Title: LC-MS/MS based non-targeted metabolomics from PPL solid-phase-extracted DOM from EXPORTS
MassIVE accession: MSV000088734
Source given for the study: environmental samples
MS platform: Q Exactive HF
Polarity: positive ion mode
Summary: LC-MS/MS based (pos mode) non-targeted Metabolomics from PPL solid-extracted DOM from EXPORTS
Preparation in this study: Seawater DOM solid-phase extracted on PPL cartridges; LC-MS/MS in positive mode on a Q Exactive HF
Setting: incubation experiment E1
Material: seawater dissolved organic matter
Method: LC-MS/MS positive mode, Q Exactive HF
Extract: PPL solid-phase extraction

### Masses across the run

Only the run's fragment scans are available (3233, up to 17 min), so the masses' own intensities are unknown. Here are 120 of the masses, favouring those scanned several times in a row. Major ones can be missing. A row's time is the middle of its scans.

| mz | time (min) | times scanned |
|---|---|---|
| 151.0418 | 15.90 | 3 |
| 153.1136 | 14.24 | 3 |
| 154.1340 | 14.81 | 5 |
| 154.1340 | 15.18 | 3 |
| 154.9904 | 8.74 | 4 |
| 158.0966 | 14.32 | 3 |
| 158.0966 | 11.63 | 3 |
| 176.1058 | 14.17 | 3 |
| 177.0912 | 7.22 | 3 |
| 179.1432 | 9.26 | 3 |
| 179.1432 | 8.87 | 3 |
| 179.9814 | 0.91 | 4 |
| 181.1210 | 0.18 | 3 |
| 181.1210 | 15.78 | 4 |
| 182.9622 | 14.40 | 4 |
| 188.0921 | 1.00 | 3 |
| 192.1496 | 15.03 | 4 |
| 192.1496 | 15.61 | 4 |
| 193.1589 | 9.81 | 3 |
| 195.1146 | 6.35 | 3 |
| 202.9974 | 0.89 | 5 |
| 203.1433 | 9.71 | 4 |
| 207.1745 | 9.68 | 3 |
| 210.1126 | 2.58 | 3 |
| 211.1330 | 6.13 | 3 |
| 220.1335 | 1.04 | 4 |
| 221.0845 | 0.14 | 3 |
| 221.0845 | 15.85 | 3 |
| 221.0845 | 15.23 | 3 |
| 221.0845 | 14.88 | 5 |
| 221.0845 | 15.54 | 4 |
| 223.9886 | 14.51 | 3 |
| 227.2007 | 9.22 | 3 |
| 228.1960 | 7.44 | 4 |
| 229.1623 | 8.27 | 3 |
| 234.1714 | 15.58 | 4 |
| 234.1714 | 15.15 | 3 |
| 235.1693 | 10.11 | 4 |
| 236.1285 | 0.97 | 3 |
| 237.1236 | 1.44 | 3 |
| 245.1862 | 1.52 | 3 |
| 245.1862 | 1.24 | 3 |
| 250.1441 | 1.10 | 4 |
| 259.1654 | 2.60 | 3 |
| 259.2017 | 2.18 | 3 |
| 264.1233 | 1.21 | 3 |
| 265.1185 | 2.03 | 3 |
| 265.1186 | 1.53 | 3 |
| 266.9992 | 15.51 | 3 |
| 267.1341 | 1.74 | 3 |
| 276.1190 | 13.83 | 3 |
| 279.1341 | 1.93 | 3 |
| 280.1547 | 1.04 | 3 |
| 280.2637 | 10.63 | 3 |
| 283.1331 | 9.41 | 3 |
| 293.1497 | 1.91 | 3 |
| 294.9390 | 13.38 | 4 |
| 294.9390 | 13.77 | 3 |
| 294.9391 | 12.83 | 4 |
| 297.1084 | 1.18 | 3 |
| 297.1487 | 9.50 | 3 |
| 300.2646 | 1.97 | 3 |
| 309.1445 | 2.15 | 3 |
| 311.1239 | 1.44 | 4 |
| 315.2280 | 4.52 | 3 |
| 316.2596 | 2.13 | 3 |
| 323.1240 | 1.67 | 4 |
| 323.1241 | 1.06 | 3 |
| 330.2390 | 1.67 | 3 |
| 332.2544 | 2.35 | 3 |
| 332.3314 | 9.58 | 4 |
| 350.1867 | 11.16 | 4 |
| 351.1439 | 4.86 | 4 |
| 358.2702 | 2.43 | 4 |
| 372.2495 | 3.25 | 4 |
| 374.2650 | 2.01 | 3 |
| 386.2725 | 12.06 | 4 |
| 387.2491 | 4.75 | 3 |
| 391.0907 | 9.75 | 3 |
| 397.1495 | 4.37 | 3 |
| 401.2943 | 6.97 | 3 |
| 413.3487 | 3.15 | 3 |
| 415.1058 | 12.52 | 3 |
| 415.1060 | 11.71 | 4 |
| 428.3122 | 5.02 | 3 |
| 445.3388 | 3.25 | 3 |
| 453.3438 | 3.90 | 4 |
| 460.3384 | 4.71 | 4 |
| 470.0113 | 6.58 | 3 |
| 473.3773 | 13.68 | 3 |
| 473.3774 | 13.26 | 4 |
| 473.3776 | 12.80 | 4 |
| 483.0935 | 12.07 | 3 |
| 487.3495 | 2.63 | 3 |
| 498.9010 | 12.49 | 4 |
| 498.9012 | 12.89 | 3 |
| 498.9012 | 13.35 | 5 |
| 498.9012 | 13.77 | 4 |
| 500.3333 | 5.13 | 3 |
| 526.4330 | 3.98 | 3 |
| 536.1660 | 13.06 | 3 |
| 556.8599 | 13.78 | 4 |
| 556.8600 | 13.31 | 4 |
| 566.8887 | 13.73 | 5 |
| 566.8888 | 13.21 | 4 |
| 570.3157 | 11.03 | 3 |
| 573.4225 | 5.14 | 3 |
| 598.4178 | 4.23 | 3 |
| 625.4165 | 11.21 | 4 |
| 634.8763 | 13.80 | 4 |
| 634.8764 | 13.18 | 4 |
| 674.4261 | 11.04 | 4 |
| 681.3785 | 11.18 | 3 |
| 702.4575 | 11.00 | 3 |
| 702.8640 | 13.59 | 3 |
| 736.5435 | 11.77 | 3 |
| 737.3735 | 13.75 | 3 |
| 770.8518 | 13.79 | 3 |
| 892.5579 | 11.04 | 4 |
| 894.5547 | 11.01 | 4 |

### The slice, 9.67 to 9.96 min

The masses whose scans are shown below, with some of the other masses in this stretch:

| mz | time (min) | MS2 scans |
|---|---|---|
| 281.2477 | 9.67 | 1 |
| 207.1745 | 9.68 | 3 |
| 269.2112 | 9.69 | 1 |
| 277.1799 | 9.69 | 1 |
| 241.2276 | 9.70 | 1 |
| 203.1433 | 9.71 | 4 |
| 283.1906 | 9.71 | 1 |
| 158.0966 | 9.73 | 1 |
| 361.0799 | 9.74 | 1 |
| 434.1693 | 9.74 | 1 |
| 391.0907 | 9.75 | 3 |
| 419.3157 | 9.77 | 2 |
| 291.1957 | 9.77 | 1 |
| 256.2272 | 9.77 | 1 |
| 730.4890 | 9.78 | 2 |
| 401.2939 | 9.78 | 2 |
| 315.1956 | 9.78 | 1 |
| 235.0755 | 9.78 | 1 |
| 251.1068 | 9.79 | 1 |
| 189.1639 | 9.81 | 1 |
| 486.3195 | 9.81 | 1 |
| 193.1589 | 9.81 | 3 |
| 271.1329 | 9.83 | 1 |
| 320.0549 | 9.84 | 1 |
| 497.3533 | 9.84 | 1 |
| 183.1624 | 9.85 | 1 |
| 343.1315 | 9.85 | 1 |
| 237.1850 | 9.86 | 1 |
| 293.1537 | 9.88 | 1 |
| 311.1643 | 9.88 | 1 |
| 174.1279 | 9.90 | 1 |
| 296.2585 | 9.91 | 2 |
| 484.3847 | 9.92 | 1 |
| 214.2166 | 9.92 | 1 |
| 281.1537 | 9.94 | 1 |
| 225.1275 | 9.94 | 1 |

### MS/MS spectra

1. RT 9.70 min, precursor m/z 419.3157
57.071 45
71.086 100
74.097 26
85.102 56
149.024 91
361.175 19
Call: Likely formula C26H42O4 ([M+H]+, ion C26H43O4+). Likely class: Benzene and substituted derivatives.
Fragment ions: m/z 57.071 C4H9+; m/z 71.086 C5H11+; m/z 85.102 C6H13+; m/z 149.024 C8H5O3+

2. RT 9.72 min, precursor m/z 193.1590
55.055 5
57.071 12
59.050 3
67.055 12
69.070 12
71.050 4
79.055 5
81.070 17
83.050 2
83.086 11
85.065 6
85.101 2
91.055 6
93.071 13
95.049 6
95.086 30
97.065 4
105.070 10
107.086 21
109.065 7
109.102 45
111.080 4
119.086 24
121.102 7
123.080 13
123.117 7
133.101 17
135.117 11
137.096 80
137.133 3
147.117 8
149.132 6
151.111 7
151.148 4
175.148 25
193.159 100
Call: Composition C13H21O+; not identified further.
Fragment ions: m/z 55.055 C4H7+; m/z 57.071 C4H9+; m/z 59.050 C3H7O+; m/z 67.055 C5H7+; m/z 69.070 C5H9+; m/z 71.050 C4H7O+; m/z 79.055 C6H7+; m/z 81.070 C6H9+; m/z 83.086 C6H11+; m/z 85.065 C5H9O+; m/z 91.055 C7H7+; m/z 93.071 C7H9+; m/z 95.049 C6H7O+ (loss of C7H14); m/z 95.086 C7H11+ (loss of C6H10O); m/z 97.065 C6H9O+ (loss of C7H12); m/z 105.070 C8H9+ (loss of C5H12O); m/z 107.086 C8H11+ (loss of C5H10O); m/z 109.065 C7H9O+ (loss of C6H12); m/z 109.102 C8H13+ (loss of C5H8O); m/z 111.080 C7H11O+ (loss of C6H10); m/z 119.086 C9H11+ (loss of C4H10O); m/z 121.102 C9H13+ (loss of C4H8O); m/z 123.080 C8H11O+ (loss of C5H10); m/z 123.117 C9H15+ (loss of C4H6O); m/z 133.101 C10H13+ (loss of C3H8O); m/z 135.117 C10H15+ (loss of C3H6O); m/z 137.096 C9H13O+ (loss of C4H8); m/z 147.117 C11H15+ (loss of C2H6O); m/z 149.132 C11H17+ (loss of C2H4O); m/z 151.111 C10H15O+ (loss of C3H6); m/z 151.148 C11H19+ (loss of C2H2O); m/z 175.148 C13H19+ (loss of H2O); m/z 193.159 precursor

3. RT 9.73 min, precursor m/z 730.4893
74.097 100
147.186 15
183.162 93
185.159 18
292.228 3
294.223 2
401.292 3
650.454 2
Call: Low-mass fragments fit 74.097 C4H12N+. Ranked ion formulas (unconfirmed): C42H68NO9+, score 0.72. Top candidate: [M+H]+ of C42H67NO9. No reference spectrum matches.

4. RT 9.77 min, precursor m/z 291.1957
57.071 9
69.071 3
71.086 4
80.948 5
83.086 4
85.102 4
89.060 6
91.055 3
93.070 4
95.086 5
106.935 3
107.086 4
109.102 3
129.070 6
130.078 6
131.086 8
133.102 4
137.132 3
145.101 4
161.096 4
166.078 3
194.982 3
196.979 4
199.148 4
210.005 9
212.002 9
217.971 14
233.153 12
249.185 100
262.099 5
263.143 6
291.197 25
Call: Likely formula C18H26O3 ([M+H]+, ion C18H27O3+).
Fragment ions: m/z 57.071 C4H9+; m/z 83.086 C6H11+; m/z 85.102 C6H13+; m/z 93.070 C7H9+; m/z 95.086 C7H11+; m/z 129.070 C10H9+; m/z 131.086 C10H11+; m/z 161.096 C11H13O+; m/z 249.185 C16H25O2+ (loss of C2H2O); m/z 291.197 precursor
Structure candidates for C18H26O3 [M+H]+, most likely first: Inocoterone acetate, CCC1=C2CCC3(C)C(OC(C)=O)CCC3C2CCC1=O, p=0.46; CCCC1=C2CCC3C(OC(C)=O)CCC3C2CCC1=O, p=0.06; COc1cc(C)c(OC(C)=O)c2c1C(C)CCC2C(C)C, p=0.05; C=C1CCCC(C)(C)C1CC=C(C=O)C=C(C)OC(C)=O, p=0.04; none of these, p=0.39

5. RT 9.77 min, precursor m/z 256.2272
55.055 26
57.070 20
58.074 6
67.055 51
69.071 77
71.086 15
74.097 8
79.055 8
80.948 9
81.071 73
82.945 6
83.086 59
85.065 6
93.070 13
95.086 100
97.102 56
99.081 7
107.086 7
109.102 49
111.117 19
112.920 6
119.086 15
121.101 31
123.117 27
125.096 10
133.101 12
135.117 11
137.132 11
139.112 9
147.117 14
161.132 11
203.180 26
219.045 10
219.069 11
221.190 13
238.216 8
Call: Composition C15H30NO2+; not identified further.
Fragment ions: m/z 55.055 C4H7+; m/z 57.070 C4H9+; m/z 67.055 C5H7+; m/z 69.071 C5H9+; m/z 71.086 C5H11+; m/z 79.055 C6H7+; m/z 81.071 C6H9+; m/z 83.086 C6H11+; m/z 85.065 C5H9O+; m/z 93.070 C7H9+; m/z 95.086 C7H11+; m/z 97.102 C7H13+; m/z 99.081 C6H11O+; m/z 107.086 C8H11+; m/z 109.102 C8H13+; m/z 111.117 C8H15+; m/z 119.086 C9H11+; m/z 121.101 C9H13+; m/z 123.117 C9H15+; m/z 125.096 C8H13O+; m/z 133.101 C10H13+; m/z 135.117 C10H15+; m/z 137.132 C10H17+; m/z 139.112 C9H15O+; m/z 203.180 C15H23+ (loss of 2 H2O + NH3)

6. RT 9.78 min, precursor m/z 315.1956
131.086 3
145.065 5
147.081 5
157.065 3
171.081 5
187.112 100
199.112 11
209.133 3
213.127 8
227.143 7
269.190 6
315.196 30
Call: Putatively 1,4a-dimethyl-9-oxo-7-propan-2-yl-3,4,10,10a-tetrahydro-2H-phenanthrene-1-carboxylic acid (C20H26O3, [M+H]+): c12cc(C(C)C)ccc1C1(C)CCCC(C)(C(=O)O)C1CC2=O. Compound class: Lipids and lipid-like molecules > Prenol lipids.
Fragment ions: m/z 131.086 C10H11+; m/z 145.065 C10H9O+; m/z 147.081 C10H11O+; m/z 171.081 C12H11O+; m/z 187.112 C13H15O+; m/z 199.112 C14H15O+; m/z 209.133 C16H17+; m/z 213.127 C15H17O+; m/z 227.143 C16H19O+ (loss of C4H8O2); m/z 315.196 precursor

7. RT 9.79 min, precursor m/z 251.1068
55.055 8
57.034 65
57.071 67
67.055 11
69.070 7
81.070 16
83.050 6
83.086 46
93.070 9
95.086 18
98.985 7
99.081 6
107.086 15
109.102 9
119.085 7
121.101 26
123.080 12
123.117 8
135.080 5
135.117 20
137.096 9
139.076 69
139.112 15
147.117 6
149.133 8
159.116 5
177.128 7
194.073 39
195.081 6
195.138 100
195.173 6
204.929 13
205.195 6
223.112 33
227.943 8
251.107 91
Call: Tentative composition C17H15O2+.

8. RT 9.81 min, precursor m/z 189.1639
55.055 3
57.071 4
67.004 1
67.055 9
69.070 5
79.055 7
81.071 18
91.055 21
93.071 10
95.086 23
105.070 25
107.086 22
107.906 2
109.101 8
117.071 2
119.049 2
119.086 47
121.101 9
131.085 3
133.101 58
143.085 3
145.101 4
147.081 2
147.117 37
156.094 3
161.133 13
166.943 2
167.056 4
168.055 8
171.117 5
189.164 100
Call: Composition C14H21+; not identified further.
Fragment ions: m/z 55.055 C4H7+; m/z 57.071 C4H9+; m/z 67.055 C5H7+; m/z 69.070 C5H9+; m/z 79.055 C6H7+; m/z 81.071 C6H9+; m/z 91.055 C7H7+ (loss of C7H14); m/z 93.071 C7H9+ (loss of C7H12); m/z 95.086 C7H11+ (loss of C7H10); m/z 105.070 C8H9+ (loss of C6H12); m/z 107.086 C8H11+ (loss of C6H10); m/z 109.101 C8H13+ (loss of C6H8); m/z 119.086 C9H11+ (loss of C5H10); m/z 121.101 C9H13+ (loss of C5H8); m/z 131.085 C10H11+ (loss of C4H10); m/z 133.101 C10H13+ (loss of C4H8); m/z 145.101 C11H13+ (loss of C3H8); m/z 147.117 C11H15+ (loss of C3H6); m/z 161.133 C12H17+ (loss of C2H4); m/z 189.164 precursor

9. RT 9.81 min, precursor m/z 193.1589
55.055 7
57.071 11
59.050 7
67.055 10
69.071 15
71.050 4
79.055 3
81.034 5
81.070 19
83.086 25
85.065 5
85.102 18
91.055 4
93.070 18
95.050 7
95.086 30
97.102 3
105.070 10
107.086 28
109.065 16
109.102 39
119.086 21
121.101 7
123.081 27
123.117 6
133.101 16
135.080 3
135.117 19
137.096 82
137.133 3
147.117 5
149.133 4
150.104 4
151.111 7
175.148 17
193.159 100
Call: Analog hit: 2,4,7,9-Tetramethyl-5-decyne-4,7-diol | CC(C)CC(C)(O)C#CC(C)(O)CC(C)C | [M+H-H2O]+ | delta -16.0313 | -CH4. Ion formula C13H21O+. The formula is firmer than the structure.
Fragment ions: m/z 55.055 C4H7+; m/z 57.071 C4H9+; m/z 59.050 C3H7O+; m/z 67.055 C5H7+; m/z 69.071 C5H9+; m/z 79.055 C6H7+; m/z 81.034 C5H5O+; m/z 81.070 C6H9+; m/z 83.086 C6H11+; m/z 85.065 C5H9O+; m/z 85.102 C6H13+; m/z 91.055 C7H7+; m/z 93.070 C7H9+; m/z 95.050 C6H7O+ (loss of C7H14); m/z 95.086 C7H11+ (loss of C6H10O); m/z 97.102 C7H13+ (loss of C6H8O); m/z 105.070 C8H9+ (loss of C5H12O); m/z 107.086 C8H11+ (loss of C5H10O); m/z 109.065 C7H9O+ (loss of C6H12); m/z 109.102 C8H13+ (loss of C5H8O); m/z 119.086 C9H11+ (loss of C4H10O); m/z 121.101 C9H13+ (loss of C4H8O); m/z 123.081 C8H11O+ (loss of C5H10); m/z 123.117 C9H15+ (loss of C4H6O); m/z 133.101 C10H13+ (loss of C3H8O); m/z 135.117 C10H15+ (loss of C3H6O); m/z 137.096 C9H13O+ (loss of C4H8); m/z 149.133 C11H17+ (loss of C2H4O); m/z 151.111 C10H15O+ (loss of C3H6); m/z 175.148 C13H19+ (loss of H2O); m/z 193.159 precursor

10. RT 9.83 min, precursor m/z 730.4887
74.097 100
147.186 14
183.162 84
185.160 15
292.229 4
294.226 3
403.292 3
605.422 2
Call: Low-mass fragments fit 74.097 C4H12N+. Ranked ion formulas (unconfirmed): C42H68NO9+, score 0.37. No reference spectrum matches.

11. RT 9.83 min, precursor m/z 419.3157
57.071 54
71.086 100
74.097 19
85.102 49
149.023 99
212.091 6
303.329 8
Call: Likely formula C26H42O4 ([M+H]+, ion C26H43O4+). Likely class: Benzene and substituted derivatives.
Fragment ions: m/z 57.071 C4H9+; m/z 71.086 C5H11+; m/z 85.102 C6H13+; m/z 149.023 C8H5O3+

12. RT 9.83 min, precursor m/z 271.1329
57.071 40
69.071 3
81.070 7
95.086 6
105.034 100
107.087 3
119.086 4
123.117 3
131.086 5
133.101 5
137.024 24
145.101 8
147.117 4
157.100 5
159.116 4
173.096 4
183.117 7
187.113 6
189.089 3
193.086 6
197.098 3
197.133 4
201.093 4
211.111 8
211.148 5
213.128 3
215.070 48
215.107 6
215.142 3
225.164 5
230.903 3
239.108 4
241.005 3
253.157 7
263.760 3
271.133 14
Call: Likely formula C17H18O3 ([M+H]+, ion C17H19O3+).
Fragment ions: m/z 57.071 C4H9+; m/z 81.070 C6H9+; m/z 95.086 C7H11+; m/z 105.034 C7H5O+; m/z 119.086 C9H11+; m/z 131.086 C10H11+; m/z 133.101 C10H13+; m/z 137.024 C7H5O3+; m/z 145.101 C11H13+; m/z 147.117 C11H15+; m/z 183.117 C14H15+ (loss of C3H4O3); m/z 187.113 C13H15O+ (loss of C4H4O2); m/z 193.086 C11H13O3+ (loss of C6H6); m/z 197.133 C15H17+ (loss of C2H2O3); m/z 215.070 C13H11O3+ (loss of C4H8); m/z 215.107 C14H15O2+ (loss of C3H4O); m/z 239.108 C16H15O2+ (loss of CH4O); m/z 271.133 precursor

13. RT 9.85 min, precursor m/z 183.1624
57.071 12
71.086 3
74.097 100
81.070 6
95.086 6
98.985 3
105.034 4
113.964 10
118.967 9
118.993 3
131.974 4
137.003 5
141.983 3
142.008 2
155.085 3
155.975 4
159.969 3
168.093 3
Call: Low-mass fragments fit 74.097 C4H12N+. No confident formula. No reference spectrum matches.

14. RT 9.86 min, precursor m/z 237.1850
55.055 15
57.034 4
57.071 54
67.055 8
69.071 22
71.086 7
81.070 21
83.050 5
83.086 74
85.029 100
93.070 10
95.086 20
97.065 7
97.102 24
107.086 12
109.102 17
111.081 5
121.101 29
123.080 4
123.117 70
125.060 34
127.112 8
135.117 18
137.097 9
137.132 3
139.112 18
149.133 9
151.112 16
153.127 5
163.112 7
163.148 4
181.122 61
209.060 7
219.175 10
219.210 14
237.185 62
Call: Likely formula C15H24O2 ([M+H]+, ion C15H25O2+).
Fragment ions: m/z 55.055 C4H7+; m/z 57.034 C3H5O+; m/z 57.071 C4H9+; m/z 67.055 C5H7+; m/z 69.071 C5H9+; m/z 71.086 C5H11+; m/z 81.070 C6H9+; m/z 83.050 C5H7O+; m/z 83.086 C6H11+; m/z 85.029 C4H5O2+; m/z 93.070 C7H9+; m/z 95.086 C7H11+; m/z 97.065 C6H9O+; m/z 97.102 C7H13+; m/z 107.086 C8H11+; m/z 109.102 C8H13+; m/z 111.081 C7H11O+; m/z 121.101 C9H13+; m/z 123.080 C8H11O+; m/z 123.117 C9H15+; m/z 125.060 C7H9O2+; m/z 127.112 C8H15O+; m/z 135.117 C10H15+; m/z 137.097 C9H13O+; m/z 139.112 C9H15O+ (loss of C6H10O); m/z 149.133 C11H17+ (loss of C4H8O2); m/z 151.112 C10H15O+ (loss of C5H10O); m/z 163.112 C11H15O+ (loss of C4H10O); m/z 163.148 C12H19+ (loss of C3H6O2); m/z 181.122 C11H17O2+ (loss of C4H8); m/z 219.175 C15H23O+ (loss of H2O); m/z 237.185 precursor

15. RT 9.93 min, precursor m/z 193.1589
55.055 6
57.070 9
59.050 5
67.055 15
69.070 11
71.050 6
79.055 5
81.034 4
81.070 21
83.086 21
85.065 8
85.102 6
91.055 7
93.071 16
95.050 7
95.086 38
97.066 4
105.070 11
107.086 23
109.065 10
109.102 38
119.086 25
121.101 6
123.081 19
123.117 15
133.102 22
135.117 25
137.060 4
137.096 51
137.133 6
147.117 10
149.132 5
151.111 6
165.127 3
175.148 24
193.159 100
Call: Likely formula C13H20O ([M+H]+, ion C13H21O+).
Fragment ions: m/z 55.055 C4H7+; m/z 57.070 C4H9+; m/z 59.050 C3H7O+; m/z 67.055 C5H7+; m/z 69.070 C5H9+; m/z 71.050 C4H7O+; m/z 79.055 C6H7+; m/z 81.034 C5H5O+; m/z 81.070 C6H9+; m/z 83.086 C6H11+; m/z 85.065 C5H9O+; m/z 85.102 C6H13+; m/z 91.055 C7H7+; m/z 93.071 C7H9+; m/z 95.050 C6H7O+ (loss of C7H14); m/z 95.086 C7H11+ (loss of C6H10O); m/z 97.066 C6H9O+ (loss of C7H12); m/z 105.070 C8H9+ (loss of C5H12O); m/z 107.086 C8H11+ (loss of C5H10O); m/z 109.065 C7H9O+ (loss of C6H12); m/z 109.102 C8H13+ (loss of C5H8O); m/z 119.086 C9H11+ (loss of C4H10O); m/z 121.101 C9H13+ (loss of C4H8O); m/z 123.081 C8H11O+ (loss of C5H10); m/z 123.117 C9H15+ (loss of C4H6O); m/z 133.102 C10H13+ (loss of C3H8O); m/z 135.117 C10H15+ (loss of C3H6O); m/z 137.096 C9H13O+ (loss of C4H8); m/z 137.133 C10H17+ (loss of C3H4O); m/z 147.117 C11H15+ (loss of C2H6O); m/z 149.132 C11H17+ (loss of C2H4O); m/z 151.111 C10H15O+ (loss of C3H6); m/z 175.148 C13H19+ (loss of H2O); m/z 193.159 precursor
Structure candidates for C13H20O [M+H]+, most likely first: beta-ionone, CC(=O)C=CC1=C(C)CCCC1(C)C, p=0.29; 2-methyl-3-(2,6,6-trimethylcyclohex-2-en-1-yl)prop-2-enal, CC(C=O)=CC1C(C)=CCCC1(C)C, p=0.04; 3a,6-dimethyl-6a-propan-2-yl-3,4-dihydro-1H-pentalen-2-one, CC1=CCC2(C)CC(=O)CC12C(C)C, p=0.04; CC(C)=C1CCC2(C)CC(=O)CC12C, p=0.03; none of these, p=0.60

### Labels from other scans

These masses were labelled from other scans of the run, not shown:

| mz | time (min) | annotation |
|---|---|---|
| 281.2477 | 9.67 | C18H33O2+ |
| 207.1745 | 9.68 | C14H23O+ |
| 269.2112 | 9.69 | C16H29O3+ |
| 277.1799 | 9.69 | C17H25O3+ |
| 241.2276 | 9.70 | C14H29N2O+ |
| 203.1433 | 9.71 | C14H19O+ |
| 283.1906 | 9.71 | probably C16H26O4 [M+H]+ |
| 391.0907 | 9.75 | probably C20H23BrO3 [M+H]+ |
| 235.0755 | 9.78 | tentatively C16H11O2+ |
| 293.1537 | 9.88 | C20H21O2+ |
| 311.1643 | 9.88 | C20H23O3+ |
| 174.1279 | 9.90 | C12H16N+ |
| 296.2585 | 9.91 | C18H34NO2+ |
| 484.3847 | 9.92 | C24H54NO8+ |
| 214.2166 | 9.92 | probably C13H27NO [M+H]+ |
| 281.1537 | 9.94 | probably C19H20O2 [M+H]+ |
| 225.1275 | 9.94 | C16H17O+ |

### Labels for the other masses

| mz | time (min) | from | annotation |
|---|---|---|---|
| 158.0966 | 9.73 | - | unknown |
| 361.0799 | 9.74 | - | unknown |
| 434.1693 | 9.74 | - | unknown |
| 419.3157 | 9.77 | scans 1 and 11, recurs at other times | probably C26H42O4 [M+H]+ (perhaps background, or a peak's tail) |
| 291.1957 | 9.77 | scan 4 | probably C18H26O3 [M+H]+ |
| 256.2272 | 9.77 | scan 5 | C15H30NO2+ |
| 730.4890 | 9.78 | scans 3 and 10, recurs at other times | unknown (perhaps background, or a peak's tail) |
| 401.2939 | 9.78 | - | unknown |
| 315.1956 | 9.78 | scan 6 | putatively 1,4a-dimethyl-9-oxo-7-propan-2-yl-3,4,10,10a-tetrahydro-2H-phenanthrene-1-carboxylic acid, C20H26O3 [M+H]+ |
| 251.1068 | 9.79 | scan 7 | tentatively C17H15O2+ |
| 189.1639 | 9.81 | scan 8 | C14H21+ |
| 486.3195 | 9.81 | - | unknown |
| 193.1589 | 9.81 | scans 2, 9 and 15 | probably C13H20O [M+H]+ |
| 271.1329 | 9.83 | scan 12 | probably C17H18O3 [M+H]+ |
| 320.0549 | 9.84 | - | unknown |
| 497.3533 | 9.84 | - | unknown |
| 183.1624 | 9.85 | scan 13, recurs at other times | unknown (perhaps background, or a peak's tail) |
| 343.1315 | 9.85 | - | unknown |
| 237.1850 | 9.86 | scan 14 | probably C15H24O2 [M+H]+ |